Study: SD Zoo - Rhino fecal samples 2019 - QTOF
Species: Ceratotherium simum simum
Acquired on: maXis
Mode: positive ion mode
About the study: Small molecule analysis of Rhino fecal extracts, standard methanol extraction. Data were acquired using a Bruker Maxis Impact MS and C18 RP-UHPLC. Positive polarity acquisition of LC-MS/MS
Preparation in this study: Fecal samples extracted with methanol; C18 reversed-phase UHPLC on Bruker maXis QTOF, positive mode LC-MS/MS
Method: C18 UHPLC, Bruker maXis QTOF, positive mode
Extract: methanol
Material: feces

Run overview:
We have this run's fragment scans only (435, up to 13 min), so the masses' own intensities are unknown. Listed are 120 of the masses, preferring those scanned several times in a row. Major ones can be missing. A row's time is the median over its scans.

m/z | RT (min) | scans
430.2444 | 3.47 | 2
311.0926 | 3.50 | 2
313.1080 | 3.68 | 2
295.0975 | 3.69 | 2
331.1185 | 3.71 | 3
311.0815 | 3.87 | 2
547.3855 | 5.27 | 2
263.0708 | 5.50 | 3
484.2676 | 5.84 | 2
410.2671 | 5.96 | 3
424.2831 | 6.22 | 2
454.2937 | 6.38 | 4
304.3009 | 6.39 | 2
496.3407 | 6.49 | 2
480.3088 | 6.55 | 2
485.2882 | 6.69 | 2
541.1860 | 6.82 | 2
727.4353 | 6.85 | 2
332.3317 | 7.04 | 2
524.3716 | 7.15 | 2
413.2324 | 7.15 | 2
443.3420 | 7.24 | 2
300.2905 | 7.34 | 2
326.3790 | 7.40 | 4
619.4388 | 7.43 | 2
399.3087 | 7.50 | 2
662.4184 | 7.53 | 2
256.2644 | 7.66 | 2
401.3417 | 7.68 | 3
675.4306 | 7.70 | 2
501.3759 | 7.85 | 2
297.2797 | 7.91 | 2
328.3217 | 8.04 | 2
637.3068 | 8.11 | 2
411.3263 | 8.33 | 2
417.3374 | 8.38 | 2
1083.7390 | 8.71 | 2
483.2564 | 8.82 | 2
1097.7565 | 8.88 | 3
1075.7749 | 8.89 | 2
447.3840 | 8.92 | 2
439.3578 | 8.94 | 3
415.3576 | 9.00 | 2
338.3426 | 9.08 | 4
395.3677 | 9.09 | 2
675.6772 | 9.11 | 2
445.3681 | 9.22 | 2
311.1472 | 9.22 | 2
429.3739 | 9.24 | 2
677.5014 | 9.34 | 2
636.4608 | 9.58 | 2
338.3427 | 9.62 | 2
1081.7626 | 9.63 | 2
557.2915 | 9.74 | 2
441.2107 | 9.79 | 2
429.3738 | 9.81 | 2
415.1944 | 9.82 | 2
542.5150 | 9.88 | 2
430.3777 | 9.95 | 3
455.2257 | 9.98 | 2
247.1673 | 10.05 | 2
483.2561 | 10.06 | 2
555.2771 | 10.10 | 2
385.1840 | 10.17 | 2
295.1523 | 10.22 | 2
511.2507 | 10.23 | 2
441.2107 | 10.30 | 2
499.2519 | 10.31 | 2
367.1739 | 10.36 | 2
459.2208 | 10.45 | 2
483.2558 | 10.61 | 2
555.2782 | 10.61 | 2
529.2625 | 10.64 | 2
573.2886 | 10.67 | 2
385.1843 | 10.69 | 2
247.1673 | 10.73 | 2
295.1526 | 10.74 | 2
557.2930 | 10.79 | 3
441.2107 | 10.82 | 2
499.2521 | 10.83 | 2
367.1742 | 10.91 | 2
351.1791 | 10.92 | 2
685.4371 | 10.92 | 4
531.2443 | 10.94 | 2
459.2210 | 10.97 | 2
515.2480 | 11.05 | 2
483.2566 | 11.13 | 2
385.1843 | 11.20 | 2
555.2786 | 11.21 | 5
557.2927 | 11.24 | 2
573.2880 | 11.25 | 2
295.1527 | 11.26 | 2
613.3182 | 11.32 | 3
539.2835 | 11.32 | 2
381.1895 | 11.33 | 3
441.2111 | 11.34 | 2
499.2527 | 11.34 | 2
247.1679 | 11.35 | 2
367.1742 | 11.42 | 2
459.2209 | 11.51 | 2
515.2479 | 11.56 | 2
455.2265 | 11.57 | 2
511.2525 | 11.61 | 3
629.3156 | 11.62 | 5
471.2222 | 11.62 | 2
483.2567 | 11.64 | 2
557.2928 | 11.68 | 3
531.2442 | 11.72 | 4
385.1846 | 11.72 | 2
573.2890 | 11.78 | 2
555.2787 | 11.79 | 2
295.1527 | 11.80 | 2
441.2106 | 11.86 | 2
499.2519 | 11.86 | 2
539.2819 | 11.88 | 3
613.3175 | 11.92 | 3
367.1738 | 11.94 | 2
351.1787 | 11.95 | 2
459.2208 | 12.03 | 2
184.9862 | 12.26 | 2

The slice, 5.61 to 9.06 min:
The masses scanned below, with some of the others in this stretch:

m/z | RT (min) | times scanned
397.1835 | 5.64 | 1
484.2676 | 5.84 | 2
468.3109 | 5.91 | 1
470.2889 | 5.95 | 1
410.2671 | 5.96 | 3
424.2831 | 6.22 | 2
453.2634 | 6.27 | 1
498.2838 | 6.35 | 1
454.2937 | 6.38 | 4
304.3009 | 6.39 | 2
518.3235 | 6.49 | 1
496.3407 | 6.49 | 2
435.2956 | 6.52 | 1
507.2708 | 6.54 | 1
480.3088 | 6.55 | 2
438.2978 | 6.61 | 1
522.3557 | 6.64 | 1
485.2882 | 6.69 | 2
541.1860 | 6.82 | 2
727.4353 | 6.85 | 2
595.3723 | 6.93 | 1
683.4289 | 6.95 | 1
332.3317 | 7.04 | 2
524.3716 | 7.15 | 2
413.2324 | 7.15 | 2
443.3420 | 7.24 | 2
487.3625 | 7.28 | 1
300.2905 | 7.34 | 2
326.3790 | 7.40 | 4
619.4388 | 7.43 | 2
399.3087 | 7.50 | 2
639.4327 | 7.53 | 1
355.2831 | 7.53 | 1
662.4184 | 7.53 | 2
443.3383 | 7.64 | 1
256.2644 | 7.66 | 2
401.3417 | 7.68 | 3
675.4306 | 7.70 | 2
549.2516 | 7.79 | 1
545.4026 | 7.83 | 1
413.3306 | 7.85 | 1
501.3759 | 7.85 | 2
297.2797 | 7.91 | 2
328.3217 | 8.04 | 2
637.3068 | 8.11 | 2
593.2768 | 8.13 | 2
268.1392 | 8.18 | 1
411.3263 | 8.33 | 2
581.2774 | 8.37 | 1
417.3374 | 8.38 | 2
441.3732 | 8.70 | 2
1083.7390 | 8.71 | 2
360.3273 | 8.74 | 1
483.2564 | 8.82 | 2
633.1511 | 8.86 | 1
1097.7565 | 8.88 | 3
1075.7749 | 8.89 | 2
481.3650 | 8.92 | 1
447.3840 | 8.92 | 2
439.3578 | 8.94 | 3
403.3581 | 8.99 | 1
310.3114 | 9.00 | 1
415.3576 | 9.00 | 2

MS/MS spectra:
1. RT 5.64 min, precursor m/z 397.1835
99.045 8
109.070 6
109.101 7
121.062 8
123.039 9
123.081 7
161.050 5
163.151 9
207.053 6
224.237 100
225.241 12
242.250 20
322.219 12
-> Small ions: 123.081 C8H11O+, 99.045 C5H7O2+.

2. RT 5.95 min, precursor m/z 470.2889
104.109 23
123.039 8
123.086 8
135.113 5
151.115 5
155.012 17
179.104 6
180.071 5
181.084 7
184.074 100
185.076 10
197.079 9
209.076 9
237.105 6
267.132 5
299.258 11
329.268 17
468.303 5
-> Tentative composition C21H45NO8P+. Confidence 0.80.
Annotated peaks: 155.012: C3H8O5P+ | 184.074: C5H15NO4P+

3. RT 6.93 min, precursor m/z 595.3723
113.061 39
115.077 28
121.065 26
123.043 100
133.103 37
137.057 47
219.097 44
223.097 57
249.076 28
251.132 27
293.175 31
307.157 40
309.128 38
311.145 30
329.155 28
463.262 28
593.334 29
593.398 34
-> Small ions: 133.103 C10H13+, 113.061 C6H9O2+.

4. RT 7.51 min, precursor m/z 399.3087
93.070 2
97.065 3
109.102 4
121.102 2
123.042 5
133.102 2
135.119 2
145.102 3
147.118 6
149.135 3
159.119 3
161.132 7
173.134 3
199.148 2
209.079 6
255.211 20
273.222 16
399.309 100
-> Small ions: 173.134 C13H17+, 147.118 C11H15+, 145.102 C11H13+, 133.102 C10H13+, 121.102 C9H13+, 109.102 C8H13+, 93.070 C7H9+.

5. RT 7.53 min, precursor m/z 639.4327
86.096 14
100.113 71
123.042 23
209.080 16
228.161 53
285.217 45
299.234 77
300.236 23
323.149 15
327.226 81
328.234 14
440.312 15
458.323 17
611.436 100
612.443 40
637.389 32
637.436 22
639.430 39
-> Likely formula C33H58N4O8 ([M+H]+, ion C33H59N4O8+). Confidence 0.95. Likely class: Peptidomimetics.
Ranked candidates for C33H58N4O8 [M+H]+: 0.23 Sporidesmolide-I, CC(C)CC1N=C(O)C(C(C)C)N=C(O)C(C(C)C)OC(=O)C(CC(C)C)N(C)C(=O)C(C(C)C)N=C(O)C(C(C)C)OC1=O | 0.22 CC(C)CC1NC(=O)C(C(C)C)NC(=O)CC(C)COC(=O)C(CC(C)C)N(C)C(=O)C(C(C)C)NC(=O)C(C(C)C)OC1=O | 0.55 none of these
Annotated peaks: 100.113: C6H14N+ | 228.161: C12H22NO3+ | 299.234: C16H31N2O3+ | 323.149: C15H21N3O5+• | 327.226: C12H31N4O6+ | 458.323: C23H44N3O6+ | 639.430: C33H59N4O8+ precursor

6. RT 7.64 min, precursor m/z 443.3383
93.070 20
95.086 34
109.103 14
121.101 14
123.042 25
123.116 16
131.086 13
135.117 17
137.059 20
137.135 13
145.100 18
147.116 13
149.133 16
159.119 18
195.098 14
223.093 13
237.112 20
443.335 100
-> Small ions: 149.133 C11H17+, 135.117 C10H15+, 131.086 C10H11+, 121.101 C9H13+, 95.086 C7H11+, 93.070 C7H9+.

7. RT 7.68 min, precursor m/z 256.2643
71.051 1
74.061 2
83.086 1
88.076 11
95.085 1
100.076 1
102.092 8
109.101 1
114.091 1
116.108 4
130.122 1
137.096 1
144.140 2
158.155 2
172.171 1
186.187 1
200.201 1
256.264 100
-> [M+H]+ of C16H33NO; probably Palmitamide, CCCCCCCCCCCCCCCC(N)=O or a near isomer. Confidence 0.74. Likely class: Fatty Acyls.
Annotated peaks: 74.061: C3H8NO+ | 83.086: C6H11+ | 88.076: C4H10NO+ | 100.076: C5H10NO+ | 102.092: C5H12NO+ | 109.101: C8H13+ | 114.091: C6H12NO+ | 116.108: C6H14NO+ | 158.155: C9H20NO+ (loss of C7H14) | 172.171: C10H22NO+ (loss of C6H12) | 186.187: C11H24NO+ (loss of C5H10) | 200.201: C12H26NO+ (loss of C4H8) | 256.264: C16H34NO+ precursor

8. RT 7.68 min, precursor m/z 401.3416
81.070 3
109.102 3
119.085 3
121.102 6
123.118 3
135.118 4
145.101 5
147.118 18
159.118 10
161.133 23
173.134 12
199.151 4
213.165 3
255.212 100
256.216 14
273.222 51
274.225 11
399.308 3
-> Likely formula C27H44O2 ([M+H]+, ion C27H45O2+). Confidence 0.77. Likely class: Steroids and steroid derivatives.
Ranked candidates: 0.28 C=C(C)CCC1OC2CC3C4CCC5CC(O)CCC5(C)C4CCC3(C)C2C1C as [M+H]+ | 0.06 CC(CO)CCC1OC2CC3C4CCC5CC(O)CCC5(C)C4CCC3(C)C2C1C as [M+H-H2O]+ | 0.05 CC(CO)CCC1OC2CC3C4CC=C5CCCCC5(C)C4CCC3(C)C2C1C as [M+H]+ | 0.04 Sapogenins, CC1CCC2(OC1)OC1CC3C4CCC5CCCCC5(C)C4CCC3(C)C1C2C as [M+H]+ | 0.57 none of these
Annotated peaks: 121.102: C9H13+ | 145.101: C11H13+ | 147.118: C11H15+ | 159.118: C12H15+ | 161.133: C12H17+ | 173.134: C13H17+ | 255.212: C19H27+ | 273.222: C19H29O+

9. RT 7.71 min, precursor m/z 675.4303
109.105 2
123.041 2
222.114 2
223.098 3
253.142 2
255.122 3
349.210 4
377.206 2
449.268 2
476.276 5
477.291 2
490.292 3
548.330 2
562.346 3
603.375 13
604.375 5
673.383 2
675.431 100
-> Likely formula C34H60N4O8 ([M+Na]+, ion C34H60N4NaO8+). This scan alone may not settle the call. Confidence 0.87.
Ranked candidates for C34H60N4O8 [M+Na]+: 0.05 CC(C)CC1NC(=O)C(C(C)C)NC(=O)C(C(C)C)OC(=O)C(CC(C)C)N(C)C(=O)C(C(C)C)NC(=O)C(CC(C)C)OC1=O | 0.04 Sporidesmolide II, CCC(C)C1N=C(O)C(C(C)C)OC(=O)C(CC(C)C)N(C)C(=O)C(C(C)C)N=C(O)C(C(C)C)OC(=O)C(CC(C)C)N=C1O | 0.03 CC(C)CC1C(=O)OC(C(C)C)C(=O)NC(C(C)C)C(=O)N(C)C(CC(C)C)C(=O)OC(C(C)C)C(=O)NC(C(C)C)C(=O)N1C (in silico) | 0.88 none of these
Annotated peaks: 222.114: C12H16NO3+ | 449.268: C24H37N2O6+ | 477.291: C19H42N4NaO8+ | 562.346: C28H49N3NaO7+ | 675.431: C34H60N4NaO8+ precursor

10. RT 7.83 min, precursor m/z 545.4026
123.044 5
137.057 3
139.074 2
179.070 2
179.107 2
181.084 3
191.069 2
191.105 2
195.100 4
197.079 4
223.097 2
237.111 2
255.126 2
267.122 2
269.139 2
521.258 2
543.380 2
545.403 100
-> Not annotated.

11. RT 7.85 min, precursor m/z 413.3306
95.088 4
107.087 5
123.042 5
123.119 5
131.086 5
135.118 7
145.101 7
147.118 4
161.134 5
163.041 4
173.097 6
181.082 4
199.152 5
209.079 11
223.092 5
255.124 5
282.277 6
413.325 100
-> Small ions: 161.134 C12H17+, 147.118 C11H15+, 145.101 C11H13+, 135.118 C10H15+, 131.086 C10H11+.

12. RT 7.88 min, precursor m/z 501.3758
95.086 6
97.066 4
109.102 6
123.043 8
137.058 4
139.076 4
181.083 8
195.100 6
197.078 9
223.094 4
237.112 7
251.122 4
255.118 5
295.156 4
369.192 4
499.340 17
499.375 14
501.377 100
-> Small ions: 109.102 C8H13+, 95.086 C7H11+.

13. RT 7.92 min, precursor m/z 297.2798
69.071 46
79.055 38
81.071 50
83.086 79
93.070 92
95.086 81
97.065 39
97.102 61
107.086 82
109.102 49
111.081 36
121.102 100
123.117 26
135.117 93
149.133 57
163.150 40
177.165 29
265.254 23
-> Likely formula C19H36O2 ([M+H]+, ion C19H37O2+). Confidence 0.82. Likely class: Fatty Acyls.
Annotated peaks: 69.071: C5H9+ | 79.055: C6H7+ | 81.071: C6H9+ | 83.086: C6H11+ | 93.070: C7H9+ | 95.086: C7H11+ | 97.065: C6H9O+ | 97.102: C7H13+ | 107.086: C8H11+ | 109.102: C8H13+ | 111.081: C7H11O+ | 121.102: C9H13+ | 123.117: C9H15+ | 135.117: C10H15+ | 149.133: C11H17+ | 163.150: C12H19+ | 265.254: C18H33O+ (loss of CH4O)

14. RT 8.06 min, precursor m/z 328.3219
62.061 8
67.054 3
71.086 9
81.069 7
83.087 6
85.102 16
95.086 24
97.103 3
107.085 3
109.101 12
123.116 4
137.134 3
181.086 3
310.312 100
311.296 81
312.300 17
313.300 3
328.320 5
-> [M+H]+ of C20H41NO2; a weak lead is NAE 18:0, CCCCCCCCCCCCCCCCCC(=O)NCCO or something close to it. Confidence 0.58. Likely class: Organonitrogen compounds.
Annotated peaks: 71.086: C5H11+ | 83.087: C6H11+ | 85.102: C6H13+ | 95.086: C7H11+ | 109.101: C8H13+ | 310.312: C20H40NO+ (loss of H2O) | 311.296: C20H39O2+ (loss of NH3) | 328.320: C20H42NO2+ precursor

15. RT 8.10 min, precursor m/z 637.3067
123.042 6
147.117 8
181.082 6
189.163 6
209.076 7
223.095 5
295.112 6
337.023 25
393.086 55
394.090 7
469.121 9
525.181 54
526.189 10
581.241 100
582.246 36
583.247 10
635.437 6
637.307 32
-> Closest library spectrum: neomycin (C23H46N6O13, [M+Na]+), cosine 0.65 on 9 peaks; too weak to name it. Small ions: 147.117 C11H15+.

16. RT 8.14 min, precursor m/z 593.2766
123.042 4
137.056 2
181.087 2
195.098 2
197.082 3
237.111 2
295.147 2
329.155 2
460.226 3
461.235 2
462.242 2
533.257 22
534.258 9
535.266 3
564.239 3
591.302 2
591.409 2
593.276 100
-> Tentative composition C35H37N4O5+. Confidence 0.54.
Annotated peaks: 329.155: C23H21O2+ | 460.226: C27H30N3O4+ | 462.242: C27H32N3O4+ | 533.257: C33H33N4O3+ (loss of C2H4O2) | 564.239: C33H32N4O5+• | 593.276: C35H37N4O5+ precursor

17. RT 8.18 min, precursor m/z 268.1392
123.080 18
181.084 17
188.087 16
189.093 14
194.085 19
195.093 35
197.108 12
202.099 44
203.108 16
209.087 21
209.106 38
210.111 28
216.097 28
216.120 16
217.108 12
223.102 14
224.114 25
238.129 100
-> Neutral losses: CH2O to 238.129.

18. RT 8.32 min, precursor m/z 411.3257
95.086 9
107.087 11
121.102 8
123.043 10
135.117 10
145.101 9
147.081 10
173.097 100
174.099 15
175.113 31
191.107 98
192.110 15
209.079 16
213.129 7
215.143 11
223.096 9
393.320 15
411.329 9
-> Likely formula C28H42O2 ([M+H]+, ion C28H43O2+). Confidence 0.81.
Ranked candidates: 0.13 C=C(CCC(C)C1CCC2C3=C(CCC21C)C1(C)CCC(O)CC1=CC3=O)C(C)C as [M+H]+ (in silico) | 0.07 Ergosterol peroxide, CC(C)C(C)C=CC(C)C1CCC2C1(C)CCC1C23C=CC2(CC(O)CCC12C)OO3 as [M+H-H2O]+ | 0.80 none of these
Annotated peaks: 95.086: C7H11+ | 107.087: C8H11+ | 121.102: C9H13+ | 135.117: C10H15+ | 147.081: C10H11O+ | 173.097: C12H13O+ | 175.113: C12H15O+ | 191.107: C12H15O2+ | 213.129: C15H17O+ | 215.143: C15H19O+ | 411.329: C28H43O2+ precursor

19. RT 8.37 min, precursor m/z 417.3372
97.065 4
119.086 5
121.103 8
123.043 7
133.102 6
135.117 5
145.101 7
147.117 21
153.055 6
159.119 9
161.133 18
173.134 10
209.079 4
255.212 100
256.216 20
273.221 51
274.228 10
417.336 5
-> Tentatively Tigogenin, CC1CCC2(OC1)OC1CC3C4CCC5CC(O)CCC5(C)C4CCC3(C)C1C2C (C27H44O3, [M+H]+). Confidence 0.56.
Ranked candidates for C27H44O3 [M+H]+: 0.56 Tigogenin, CC1CCC2(OC1)OC1CC3C4CCC5CC(O)CCC5(C)C4CCC3(C)C1C2C | 0.09 CC1CCC2(OC1)OC1CC3C4CCC5CCC(O)CC5(C)C4CCC3(C)C1C2C | 0.03 CC1=C(CCC(C)CO)OC2CC3C4CCC5CC(O)CCC5(C)C4CCC3(C)C12 | 0.32 none of these
Annotated peaks: 119.086: C9H11+ | 121.103: C9H13+ | 133.102: C10H13+ | 135.117: C10H15+ | 145.101: C11H13+ | 147.117: C11H15+ | 153.055: C8H9O3+ | 161.133: C12H17+ | 173.134: C13H17+ | 255.212: C19H27+ | 417.336: C27H45O3+ precursor

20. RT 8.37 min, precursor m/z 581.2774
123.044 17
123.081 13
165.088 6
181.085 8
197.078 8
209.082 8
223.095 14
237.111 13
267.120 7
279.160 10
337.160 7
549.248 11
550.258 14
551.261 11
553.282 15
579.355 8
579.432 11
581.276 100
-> Small ions: 123.081 C8H11O+.

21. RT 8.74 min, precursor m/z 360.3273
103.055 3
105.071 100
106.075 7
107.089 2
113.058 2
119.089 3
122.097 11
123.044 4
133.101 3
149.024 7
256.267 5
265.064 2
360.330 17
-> [M+H]+ of C24H41NO; probably C16 0 N-Acyl 2-phenylethylamine, CCCCCCCCCCCCCCCC(=O)NCCc1ccccc1 or a near isomer. Confidence 0.79. Likely class: Fatty Acyls.
Annotated peaks: 105.071: C8H9+ | 122.097: C8H12N+ | 360.330: C24H42NO+ precursor

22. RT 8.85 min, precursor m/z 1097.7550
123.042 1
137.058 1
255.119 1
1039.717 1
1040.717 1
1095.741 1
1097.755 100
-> [M+Na]+ of C57H102N8O11; a weak lead is CCC(C)CC(C)CC(C)CC1NC(=O)C(C(C)C)N(C)C(=O)C(C(C)CC)OC(=O)C(C(C)(C)O)N(C)C(=O)C(CC(C)C)NC(=O)C(C(C)C)N(C)C(=O)C(C(C)CC)NC(=O)C2CCCN2C(=O)CN(C)C1=O or something close to it. Confidence 0.69. Likely class: Peptidomimetics. This ion alone may not settle the call.
Annotated peaks: 1040.717: C55H97N6NaO11+• | 1097.755: C57H102N8NaO11+ precursor

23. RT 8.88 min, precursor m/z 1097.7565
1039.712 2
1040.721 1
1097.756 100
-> [M+Na]+ of C57H102N8O11; a weak lead is CCC(C)CC(C)CC(C)CC1NC(=O)C(C(C)C)N(C)C(=O)C(C(C)CC)OC(=O)C(C(C)(C)O)N(C)C(=O)C(CC(C)C)NC(=O)C(C(C)C)N(C)C(=O)C(C(C)CC)NC(=O)C2CCCN2C(=O)CN(C)C1=O or something close to it. Confidence 0.69. Likely class: Peptidomimetics. This ion alone may not settle the call.
Annotated peaks: 1039.712: C55H96N6NaO11+ (loss of C2H6N2) | 1040.721: C55H97N6NaO11+• | 1097.756: C57H102N8NaO11+ precursor

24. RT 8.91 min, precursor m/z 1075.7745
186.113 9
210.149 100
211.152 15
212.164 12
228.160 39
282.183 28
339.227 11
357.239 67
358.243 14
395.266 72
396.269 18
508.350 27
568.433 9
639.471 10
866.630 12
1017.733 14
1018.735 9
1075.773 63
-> Appears at about the same time as scan 22, and the two masses fit one molecule, C57H102N8O11, as [M+Na]+ there and [M+H]+ here. [M+H]+ of C57H102N8O11; probably CCC(C)CC(C)CC(C)CC1NC(=O)C(C(C)C)N(C)C(=O)C(C(C)CC)OC(=O)C(C(C)(C)O)N(C)C(=O)C(CC(C)C)NC(=O)C(C(C)C)N(C)C(=O)C(C(C)CC)NC(=O)C2CCCN2C(=O)CN(C)C1=O or a near isomer. Confidence 0.74. Likely class: Peptidomimetics.
Annotated peaks: 186.113: C9H16NO3+ | 210.149: C12H20NO2+ | 228.160: C12H22NO3+ | 282.183: C14H24N3O3+ | 1017.733: C54H97N8O10+ (loss of C3H6O) | 1075.773: C57H103N8O11+ precursor

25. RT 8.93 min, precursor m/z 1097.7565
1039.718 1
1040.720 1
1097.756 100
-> Comes out with scan 24, and together they fit one molecule, C57H102N8O11, as [M+H]+ there and [M+Na]+ here. [M+Na]+ of C57H102N8O11; a weak lead is CCC(C)CC(C)CC(C)CC1NC(=O)C(C(C)C)N(C)C(=O)C(C(C)CC)OC(=O)C(C(C)(C)O)N(C)C(=O)C(CC(C)C)NC(=O)C(C(C)C)N(C)C(=O)C(C(C)CC)NC(=O)C2CCCN2C(=O)CN(C)C1=O or something close to it. Confidence 0.69. Likely class: Peptidomimetics. This ion alone may not settle the call.
Annotated peaks: 1040.720: C55H97N6NaO11+• | 1097.756: C57H102N8NaO11+ precursor

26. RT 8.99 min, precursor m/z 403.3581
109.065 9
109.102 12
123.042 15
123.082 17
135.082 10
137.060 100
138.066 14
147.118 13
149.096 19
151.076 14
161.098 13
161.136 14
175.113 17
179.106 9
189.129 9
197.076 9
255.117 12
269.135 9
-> Tentative composition C27H47O2+. Confidence 0.80.
Annotated peaks: 109.065: C7H9O+ | 109.102: C8H13+ | 123.082: C8H11O+ | 135.082: C9H11O+ | 147.118: C11H15+ | 149.096: C10H13O+ | 151.076: C9H11O2+ | 161.098: C11H13O+ | 175.113: C12H15O+ | 189.129: C13H17O+

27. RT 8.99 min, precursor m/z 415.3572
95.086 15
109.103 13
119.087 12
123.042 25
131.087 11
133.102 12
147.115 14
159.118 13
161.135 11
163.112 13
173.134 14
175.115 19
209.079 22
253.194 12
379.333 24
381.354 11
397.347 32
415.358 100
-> The ion is C28H47O2+.

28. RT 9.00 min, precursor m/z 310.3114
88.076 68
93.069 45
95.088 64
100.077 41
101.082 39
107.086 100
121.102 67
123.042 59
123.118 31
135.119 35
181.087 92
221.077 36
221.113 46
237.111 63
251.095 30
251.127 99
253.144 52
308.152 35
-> The ion is C20H40NO+. This scan alone may not settle the call. Some main peaks are unassigned, so the spectrum may be mixed.

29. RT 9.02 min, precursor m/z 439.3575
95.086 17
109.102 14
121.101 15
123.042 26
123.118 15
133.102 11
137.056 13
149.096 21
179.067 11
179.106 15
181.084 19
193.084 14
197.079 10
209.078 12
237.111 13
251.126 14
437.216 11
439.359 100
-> Tentative composition C30H47O2+.

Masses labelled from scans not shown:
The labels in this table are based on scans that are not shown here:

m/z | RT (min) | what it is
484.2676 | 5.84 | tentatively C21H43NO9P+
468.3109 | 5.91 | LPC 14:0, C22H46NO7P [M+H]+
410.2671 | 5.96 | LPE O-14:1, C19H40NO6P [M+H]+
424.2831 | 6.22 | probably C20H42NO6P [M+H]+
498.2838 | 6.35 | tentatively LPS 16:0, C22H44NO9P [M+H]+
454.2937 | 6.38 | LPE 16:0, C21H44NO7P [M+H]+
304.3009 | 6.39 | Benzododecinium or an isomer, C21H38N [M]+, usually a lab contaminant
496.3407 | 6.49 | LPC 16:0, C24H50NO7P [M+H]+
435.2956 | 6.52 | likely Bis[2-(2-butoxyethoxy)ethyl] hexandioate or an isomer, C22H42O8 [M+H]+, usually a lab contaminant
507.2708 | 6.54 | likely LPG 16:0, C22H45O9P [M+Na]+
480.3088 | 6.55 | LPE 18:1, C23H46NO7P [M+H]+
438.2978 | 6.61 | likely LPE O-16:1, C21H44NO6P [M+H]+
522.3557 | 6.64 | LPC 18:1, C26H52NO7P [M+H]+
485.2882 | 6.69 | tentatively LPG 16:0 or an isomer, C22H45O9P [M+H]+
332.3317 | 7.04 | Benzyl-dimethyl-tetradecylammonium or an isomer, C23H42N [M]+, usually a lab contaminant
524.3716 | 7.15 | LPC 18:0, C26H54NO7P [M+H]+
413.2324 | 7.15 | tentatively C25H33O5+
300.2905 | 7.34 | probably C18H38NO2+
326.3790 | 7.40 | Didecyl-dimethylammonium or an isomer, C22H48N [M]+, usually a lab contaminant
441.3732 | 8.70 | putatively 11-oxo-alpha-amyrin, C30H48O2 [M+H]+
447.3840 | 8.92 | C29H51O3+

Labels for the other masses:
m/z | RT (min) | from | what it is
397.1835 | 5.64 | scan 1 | unknown
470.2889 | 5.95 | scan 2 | tentatively C21H45NO8P+
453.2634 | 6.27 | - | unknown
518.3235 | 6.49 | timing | probably [M+Na]+ of the molecule that gives 496.3407 (LPC 16:0)
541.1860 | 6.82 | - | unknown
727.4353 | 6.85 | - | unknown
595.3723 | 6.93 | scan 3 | unknown
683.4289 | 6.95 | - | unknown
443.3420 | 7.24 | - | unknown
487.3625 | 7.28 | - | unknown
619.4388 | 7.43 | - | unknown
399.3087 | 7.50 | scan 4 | unknown
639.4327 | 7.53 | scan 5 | probably C33H58N4O8 [M+H]+
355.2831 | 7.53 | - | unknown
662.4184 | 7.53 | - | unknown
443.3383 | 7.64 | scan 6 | unknown
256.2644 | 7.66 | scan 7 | likely Palmitamide or an isomer, C16H33NO [M+H]+, usually a lab contaminant
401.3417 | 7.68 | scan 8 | probably C27H44O2 [M+H]+
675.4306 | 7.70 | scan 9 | probably C34H60N4O8 [M+Na]+
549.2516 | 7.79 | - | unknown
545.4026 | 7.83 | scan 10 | unknown
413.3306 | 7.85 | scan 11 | unknown
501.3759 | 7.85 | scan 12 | unknown
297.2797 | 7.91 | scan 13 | probably C19H36O2 [M+H]+
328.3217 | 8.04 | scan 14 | tentatively NAE 18:0 or an isomer, C20H41NO2 [M+H]+
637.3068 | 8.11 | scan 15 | unknown
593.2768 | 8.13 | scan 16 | tentatively C35H37N4O5+
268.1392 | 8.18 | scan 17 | unknown
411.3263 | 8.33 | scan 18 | probably C28H42O2 [M+H]+
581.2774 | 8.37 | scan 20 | unknown
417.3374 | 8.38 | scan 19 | tentatively Tigogenin, C27H44O3 [M+H]+
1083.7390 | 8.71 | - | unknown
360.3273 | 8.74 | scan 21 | likely C16 0 N-Acyl 2-phenylethylamine or an isomer, C24H41NO [M+H]+
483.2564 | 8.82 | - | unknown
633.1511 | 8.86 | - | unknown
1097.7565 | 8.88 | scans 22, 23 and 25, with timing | probably [M+Na]+ of the molecule that gives 1075.7749 (C57H102N8O11)
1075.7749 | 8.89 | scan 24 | likely CCC(C)CC(C)CC(C)CC1NC(=O)C(C(C)C)N(C)C(=O)C(C(C)CC)OC(=O)C(C(C)(C)O)N(C)C(=O)C(CC(C)C)NC(=O)C(C(C)C)N(C)C(=O)C(C(C)CC)NC(=O)C2CCCN2C(=O)CN(C)C1=O or an isomer, C57H102N8O11 [M+H]+
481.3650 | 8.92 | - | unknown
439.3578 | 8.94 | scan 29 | tentatively C30H47O2+
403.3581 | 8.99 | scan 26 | tentatively C27H47O2+
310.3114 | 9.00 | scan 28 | probably C20H40NO+ (the spectrum may be mixed)
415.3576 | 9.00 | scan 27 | probably C28H47O2+

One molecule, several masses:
- At 6.49 min, 2 masses probably come from one molecule, LPC 16:0 (C24H50NO7P): 496.3407 [M+H]+ and 518.3235 [M+Na]+.
- At 8.89 min, 2 masses probably come from one molecule, likely CCC(C)CC(C)CC(C)CC1NC(=O)C(C(C)C)N(C)C(=O)C(C(C)CC)OC(=O)C(C(C)(C)O)N(C)C(=O)C(CC(C)C)NC(=O)C(C(C)C)N(C)C(=O)C(C(C)CC)NC(=O)C2CCCN2C(=O)CN(C)C1=O or an isomer (C57H102N8O11): 1075.7749 [M+H]+ and 1097.7565 [M+Na]+.